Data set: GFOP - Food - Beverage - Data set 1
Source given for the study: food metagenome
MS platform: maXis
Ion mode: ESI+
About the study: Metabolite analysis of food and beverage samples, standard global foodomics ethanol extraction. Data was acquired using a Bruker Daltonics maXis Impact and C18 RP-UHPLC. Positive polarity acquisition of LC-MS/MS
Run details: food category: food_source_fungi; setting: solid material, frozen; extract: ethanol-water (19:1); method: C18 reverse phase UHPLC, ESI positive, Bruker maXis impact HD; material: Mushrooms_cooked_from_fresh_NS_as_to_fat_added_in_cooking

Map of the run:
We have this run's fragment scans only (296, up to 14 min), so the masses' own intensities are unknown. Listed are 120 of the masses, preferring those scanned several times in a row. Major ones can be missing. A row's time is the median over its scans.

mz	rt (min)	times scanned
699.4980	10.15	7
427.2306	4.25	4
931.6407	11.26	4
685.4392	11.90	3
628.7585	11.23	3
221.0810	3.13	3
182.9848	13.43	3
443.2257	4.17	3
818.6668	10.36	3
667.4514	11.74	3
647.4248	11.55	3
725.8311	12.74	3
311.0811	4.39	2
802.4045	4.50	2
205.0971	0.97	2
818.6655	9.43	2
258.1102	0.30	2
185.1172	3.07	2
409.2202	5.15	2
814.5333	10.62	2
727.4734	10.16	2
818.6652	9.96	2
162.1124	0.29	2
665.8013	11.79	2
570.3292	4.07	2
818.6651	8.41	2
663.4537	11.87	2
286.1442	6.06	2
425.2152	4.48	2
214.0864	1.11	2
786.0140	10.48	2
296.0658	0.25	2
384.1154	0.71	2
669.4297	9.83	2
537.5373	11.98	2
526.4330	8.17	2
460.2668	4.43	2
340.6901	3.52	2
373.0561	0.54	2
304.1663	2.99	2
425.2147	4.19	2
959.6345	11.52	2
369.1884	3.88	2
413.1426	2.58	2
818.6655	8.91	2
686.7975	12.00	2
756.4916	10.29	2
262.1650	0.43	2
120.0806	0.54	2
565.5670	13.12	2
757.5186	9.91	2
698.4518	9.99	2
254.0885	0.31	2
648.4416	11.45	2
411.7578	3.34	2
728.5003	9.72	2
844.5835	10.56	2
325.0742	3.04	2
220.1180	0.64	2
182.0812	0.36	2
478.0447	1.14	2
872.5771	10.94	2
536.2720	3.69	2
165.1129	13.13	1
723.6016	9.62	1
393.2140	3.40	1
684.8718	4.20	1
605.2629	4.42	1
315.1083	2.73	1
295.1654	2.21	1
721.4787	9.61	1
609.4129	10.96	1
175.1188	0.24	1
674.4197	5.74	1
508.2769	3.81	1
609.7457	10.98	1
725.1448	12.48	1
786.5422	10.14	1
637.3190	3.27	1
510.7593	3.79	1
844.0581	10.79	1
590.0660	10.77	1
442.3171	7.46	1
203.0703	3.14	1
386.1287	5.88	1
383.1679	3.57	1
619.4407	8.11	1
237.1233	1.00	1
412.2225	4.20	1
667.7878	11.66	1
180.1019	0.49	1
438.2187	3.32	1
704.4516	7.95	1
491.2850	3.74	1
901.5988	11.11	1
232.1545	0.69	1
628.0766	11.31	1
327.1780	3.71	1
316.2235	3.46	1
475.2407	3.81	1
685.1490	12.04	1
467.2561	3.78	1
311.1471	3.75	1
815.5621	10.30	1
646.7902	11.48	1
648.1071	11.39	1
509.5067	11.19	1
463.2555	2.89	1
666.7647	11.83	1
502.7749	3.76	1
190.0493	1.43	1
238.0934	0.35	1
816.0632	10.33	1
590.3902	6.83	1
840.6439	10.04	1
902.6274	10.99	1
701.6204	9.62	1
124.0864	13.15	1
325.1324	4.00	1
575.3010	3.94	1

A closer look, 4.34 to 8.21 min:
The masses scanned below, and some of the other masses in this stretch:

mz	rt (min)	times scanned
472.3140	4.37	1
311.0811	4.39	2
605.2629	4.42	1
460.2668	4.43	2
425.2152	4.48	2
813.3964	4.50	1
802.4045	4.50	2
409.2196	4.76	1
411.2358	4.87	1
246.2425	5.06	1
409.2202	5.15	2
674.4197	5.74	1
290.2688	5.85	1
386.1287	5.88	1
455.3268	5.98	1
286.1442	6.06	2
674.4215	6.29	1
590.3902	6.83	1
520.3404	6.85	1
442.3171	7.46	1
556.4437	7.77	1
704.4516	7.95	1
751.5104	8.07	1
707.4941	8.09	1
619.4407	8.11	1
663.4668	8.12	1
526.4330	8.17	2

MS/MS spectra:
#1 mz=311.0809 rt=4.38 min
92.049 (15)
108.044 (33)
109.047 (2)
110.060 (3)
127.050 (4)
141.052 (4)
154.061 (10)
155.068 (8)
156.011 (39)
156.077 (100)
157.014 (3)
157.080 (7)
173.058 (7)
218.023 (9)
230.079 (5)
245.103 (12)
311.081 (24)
Likely Sulfadimethoxine, COc1cc(NS(=O)(=O)c2ccc(N)cc2)nc(OC)n1 (C12H14N4O4S, [M+H]+). Confidence 0.79. Class: Benzene and substituted derivatives.
Peak assignments: 92.049: C6H6N+ from *c1ccc(N)cc1; 108.044: C6H6NO+; 154.061: C6H8N3O2+ from *Nc1cc(OC)nc(OC)n1; 156.011: C6H6NO2S+ from *S(=O)(=O)c1ccc(N)cc1; 156.077: C6H10N3O2+ from *Nc1cc(OC)nc(OC)n1; 218.023: C6H8N3O4S+ from *S(=O)(=O)Nc1cc(OC)nc(OC)n1; 245.103: C12H13N4O2+ loss of H2O2S; 311.081: C12H15N4O4S+ precursor
Candidates for C12H14N4O4S [M+H]+, with the chance of each: Sulfadimethoxine, COc1cc(NS(=O)(=O)c2ccc(N)cc2)nc(OC)n1 79%; sulphamoprine, COc1cc(OC)nc(NS(=O)(=O)c2ccc(N)cc2)n1 9%; Sulfadoxine, COc1ncnc(NS(=O)(=O)c2ccc(N)cc2)c1OC 5%; not listed 7%

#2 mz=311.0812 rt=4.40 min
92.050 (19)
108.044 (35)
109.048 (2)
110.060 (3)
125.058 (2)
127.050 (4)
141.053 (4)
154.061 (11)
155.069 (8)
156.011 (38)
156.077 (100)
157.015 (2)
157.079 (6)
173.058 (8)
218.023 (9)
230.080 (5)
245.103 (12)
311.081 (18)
Likely Sulfadimethoxine, COc1cc(NS(=O)(=O)c2ccc(N)cc2)nc(OC)n1 (C12H14N4O4S, [M+H]+). Confidence 0.79. Class: Benzene and substituted derivatives.
Peak assignments: 92.050: C6H6N+ from *c1ccc(N)cc1; 108.044: C6H6NO+; 154.061: C6H8N3O2+ from *Nc1cc(OC)nc(OC)n1; 156.011: C6H6NO2S+ from *S(=O)(=O)c1ccc(N)cc1; 156.077: C6H10N3O2+ from *Nc1cc(OC)nc(OC)n1; 218.023: C6H8N3O4S+ from *S(=O)(=O)Nc1cc(OC)nc(OC)n1; 245.103: C12H13N4O2+ loss of H2O2S; 311.081: C12H15N4O4S+ precursor
Candidates for C12H14N4O4S [M+H]+, with the chance of each: Sulfadimethoxine, COc1cc(NS(=O)(=O)c2ccc(N)cc2)nc(OC)n1 79%; sulphamoprine, COc1cc(OC)nc(NS(=O)(=O)c2ccc(N)cc2)n1 9%; Sulfadoxine, COc1ncnc(NS(=O)(=O)c2ccc(N)cc2)c1OC 5%; not listed 7%

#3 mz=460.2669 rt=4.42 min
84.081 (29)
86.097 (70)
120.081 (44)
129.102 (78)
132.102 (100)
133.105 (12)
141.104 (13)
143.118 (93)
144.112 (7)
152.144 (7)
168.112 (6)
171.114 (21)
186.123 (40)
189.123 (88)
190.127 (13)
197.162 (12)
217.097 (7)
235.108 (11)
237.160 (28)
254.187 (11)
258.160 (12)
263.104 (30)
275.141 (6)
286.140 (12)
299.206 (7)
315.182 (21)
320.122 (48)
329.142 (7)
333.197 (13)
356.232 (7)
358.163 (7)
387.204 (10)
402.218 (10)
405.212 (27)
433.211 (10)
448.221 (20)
Low-mass fragments fit 143.118 C7H15N2O+, 132.102 C6H14NO2+, 129.102 C6H13N2O+, 120.081 C8H10N+, 86.097 C5H12N+, 84.081 C5H10N+. Commonly read as 120.081 (phenylalanine immonium), 86.097 (leucine or isoleucine immonium), 84.081 (lysine or pipecolate immonium), though other structures fit.

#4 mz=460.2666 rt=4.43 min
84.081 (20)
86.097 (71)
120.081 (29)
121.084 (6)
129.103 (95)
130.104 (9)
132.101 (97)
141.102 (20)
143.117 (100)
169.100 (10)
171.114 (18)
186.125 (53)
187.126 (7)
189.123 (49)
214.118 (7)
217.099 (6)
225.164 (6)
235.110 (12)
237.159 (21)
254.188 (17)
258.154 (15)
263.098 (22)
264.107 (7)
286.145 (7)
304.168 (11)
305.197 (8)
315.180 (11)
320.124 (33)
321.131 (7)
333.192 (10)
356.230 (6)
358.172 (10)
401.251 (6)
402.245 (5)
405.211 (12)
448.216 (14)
Low-mass fragments fit 141.102 C7H13N2O+, 120.081 C8H10N+, 86.097 C5H12N+, 84.081 C5H10N+. Commonly read as 120.081 (phenylalanine immonium), 86.097 (leucine or isoleucine immonium), 84.081 (lysine or pipecolate immonium), though other structures fit.

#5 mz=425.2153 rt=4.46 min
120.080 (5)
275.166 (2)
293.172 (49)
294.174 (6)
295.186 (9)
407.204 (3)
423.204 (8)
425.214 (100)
Precursor loses C5H8O4 to 293.172. Low-mass fragments fit 120.080 C8H10N+.

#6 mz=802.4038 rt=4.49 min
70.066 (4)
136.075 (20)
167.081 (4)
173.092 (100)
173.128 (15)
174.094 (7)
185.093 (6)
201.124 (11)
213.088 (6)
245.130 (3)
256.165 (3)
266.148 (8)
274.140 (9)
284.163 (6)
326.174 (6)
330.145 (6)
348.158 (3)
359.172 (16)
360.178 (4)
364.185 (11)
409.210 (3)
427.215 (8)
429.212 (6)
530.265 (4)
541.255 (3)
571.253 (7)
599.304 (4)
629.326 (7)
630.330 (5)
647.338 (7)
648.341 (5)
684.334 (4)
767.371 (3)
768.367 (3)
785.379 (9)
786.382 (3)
Low-mass fragments fit 173.092 C7H13N2O3+, 136.075 C8H10NO+. Commonly read as 136.075 (tyrosine immonium), though other structures fit.

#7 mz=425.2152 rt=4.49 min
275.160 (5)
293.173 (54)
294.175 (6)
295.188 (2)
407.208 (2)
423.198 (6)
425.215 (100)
Ion C20H34NaO8+, likely [M+Na]+ of C20H34O8; structure open. Confidence 0.71.
Peak assignments: 293.173: C15H26NaO4+; 295.188: C15H28NaO4+; 425.215: C20H34NaO8+ precursor

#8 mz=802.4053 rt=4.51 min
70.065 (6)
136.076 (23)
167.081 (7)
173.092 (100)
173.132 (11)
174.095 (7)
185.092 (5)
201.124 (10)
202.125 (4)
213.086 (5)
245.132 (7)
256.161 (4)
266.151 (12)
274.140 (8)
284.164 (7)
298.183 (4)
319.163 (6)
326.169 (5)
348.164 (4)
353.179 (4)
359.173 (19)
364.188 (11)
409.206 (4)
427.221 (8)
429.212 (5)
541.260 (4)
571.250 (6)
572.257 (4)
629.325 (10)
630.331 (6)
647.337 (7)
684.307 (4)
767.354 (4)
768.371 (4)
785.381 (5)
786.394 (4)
Low-mass fragments fit 173.132 C13H17+, 173.092 C7H13N2O3+, 167.081 C8H11N2O2+, 136.076 C8H10NO+, 70.065 C4H8N+. Commonly read as 136.076 (tyrosine immonium), though other structures fit.

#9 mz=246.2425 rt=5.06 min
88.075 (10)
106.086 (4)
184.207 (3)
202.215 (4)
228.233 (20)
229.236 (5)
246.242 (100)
Ion formula C14H32NO2+; adduct and structure open.

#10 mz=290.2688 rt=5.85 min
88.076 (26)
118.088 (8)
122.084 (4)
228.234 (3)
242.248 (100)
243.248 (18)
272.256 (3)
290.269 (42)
Best ion formula, uncertain: C16H36NO3+. Confidence 0.50.
Peak assignments: 88.076: C4H10NO+; 242.248: C15H32NO+ loss of CH4O2; 290.269: C16H36NO3+ precursor
Candidates for C16H36NO3 [M]+, with the chance of each: dodecyl-hydroxy-bis(2-hydroxyethyl)azanium, CCCCCCCCCCCC[N+](O)(CCO)CCO 43%; not listed 57%

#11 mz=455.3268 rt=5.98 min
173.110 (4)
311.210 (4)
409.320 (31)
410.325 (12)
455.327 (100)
Ion C28H43N2O3+, likely [M+H]+ of C28H42N2O3; structure open. Confidence 0.73.
Peak assignments: 409.320: C27H41N2O+ loss of CH2O2; 455.327: C28H43N2O3+ precursor
Candidates for C28H42N2O3 [M+H]+, with the chance of each: 2-[5-(4-hexadecylphenyl)pyrazin-2-yl]oxyacetic acid, CCCCCCCCCCCCCCCCc1ccc(-c2cnc(OCC(=O)O)cn2)cc1 10%; not listed 90%

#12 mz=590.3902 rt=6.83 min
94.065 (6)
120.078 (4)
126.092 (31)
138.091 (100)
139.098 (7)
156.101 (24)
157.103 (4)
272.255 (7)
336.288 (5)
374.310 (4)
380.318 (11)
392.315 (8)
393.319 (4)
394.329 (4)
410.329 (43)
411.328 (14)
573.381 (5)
Low-mass fragments fit 139.098 C6H11N4+, 138.091 C8H12NO+, 126.092 C7H12NO+, 94.065 C6H8N+.

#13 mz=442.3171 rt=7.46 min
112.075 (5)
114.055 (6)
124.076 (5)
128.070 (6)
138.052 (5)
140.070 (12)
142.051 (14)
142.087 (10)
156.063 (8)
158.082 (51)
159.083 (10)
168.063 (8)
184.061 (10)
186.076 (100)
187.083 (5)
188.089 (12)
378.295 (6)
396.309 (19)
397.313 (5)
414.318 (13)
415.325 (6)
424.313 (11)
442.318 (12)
Best ion formula, uncertain: C24H44NO6+. Confidence 0.78.
Peak assignments: 112.075: C6H10NO+; 114.055: C5H8NO2+; 124.076: C7H10NO+; 128.070: C6H10NO2+; 140.070: C7H10NO2+; 142.087: C7H12NO2+; 184.061: C8H10NO4+; 186.076: C8H12NO4+; 396.309: C23H42NO4+ loss of CH2O2; 442.318: C24H44NO6+ precursor

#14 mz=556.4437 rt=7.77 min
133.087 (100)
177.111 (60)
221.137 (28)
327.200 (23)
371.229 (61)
Ion formula C28H62NO9+; adduct and structure open.

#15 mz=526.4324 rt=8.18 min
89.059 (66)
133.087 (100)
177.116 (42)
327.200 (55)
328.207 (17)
Best ion formula, uncertain: C27H60NO8+. A better scan would help confirm this. Confidence 0.78.
Peak assignments: 177.116: C11H15NO+•; 327.200: C14H31O8+

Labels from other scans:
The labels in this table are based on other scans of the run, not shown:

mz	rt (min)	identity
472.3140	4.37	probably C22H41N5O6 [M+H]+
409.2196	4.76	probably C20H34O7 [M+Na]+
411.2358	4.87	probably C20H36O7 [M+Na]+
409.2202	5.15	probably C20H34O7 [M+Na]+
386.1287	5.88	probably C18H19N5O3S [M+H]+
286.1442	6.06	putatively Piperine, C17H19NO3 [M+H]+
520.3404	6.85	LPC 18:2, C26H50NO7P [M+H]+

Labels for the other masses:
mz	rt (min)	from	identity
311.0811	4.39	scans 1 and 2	likely Sulfadimethoxine, C12H14N4O4S [M+H]+, often an added standard
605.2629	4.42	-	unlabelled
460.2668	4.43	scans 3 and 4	unlabelled
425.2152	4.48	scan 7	probably C20H34O8 [M+Na]+
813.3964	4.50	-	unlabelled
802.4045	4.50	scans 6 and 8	unlabelled
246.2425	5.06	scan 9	probably C14H32NO2+
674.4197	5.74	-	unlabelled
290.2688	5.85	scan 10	tentatively C16H36NO3+
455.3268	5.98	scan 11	probably C28H42N2O3 [M+H]+
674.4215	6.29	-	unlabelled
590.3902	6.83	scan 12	unlabelled
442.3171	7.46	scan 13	tentatively C24H44NO6+
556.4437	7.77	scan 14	probably C28H62NO9+
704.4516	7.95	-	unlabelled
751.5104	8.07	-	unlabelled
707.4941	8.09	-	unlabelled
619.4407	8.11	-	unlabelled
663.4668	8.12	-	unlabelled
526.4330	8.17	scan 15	tentatively C27H60NO8+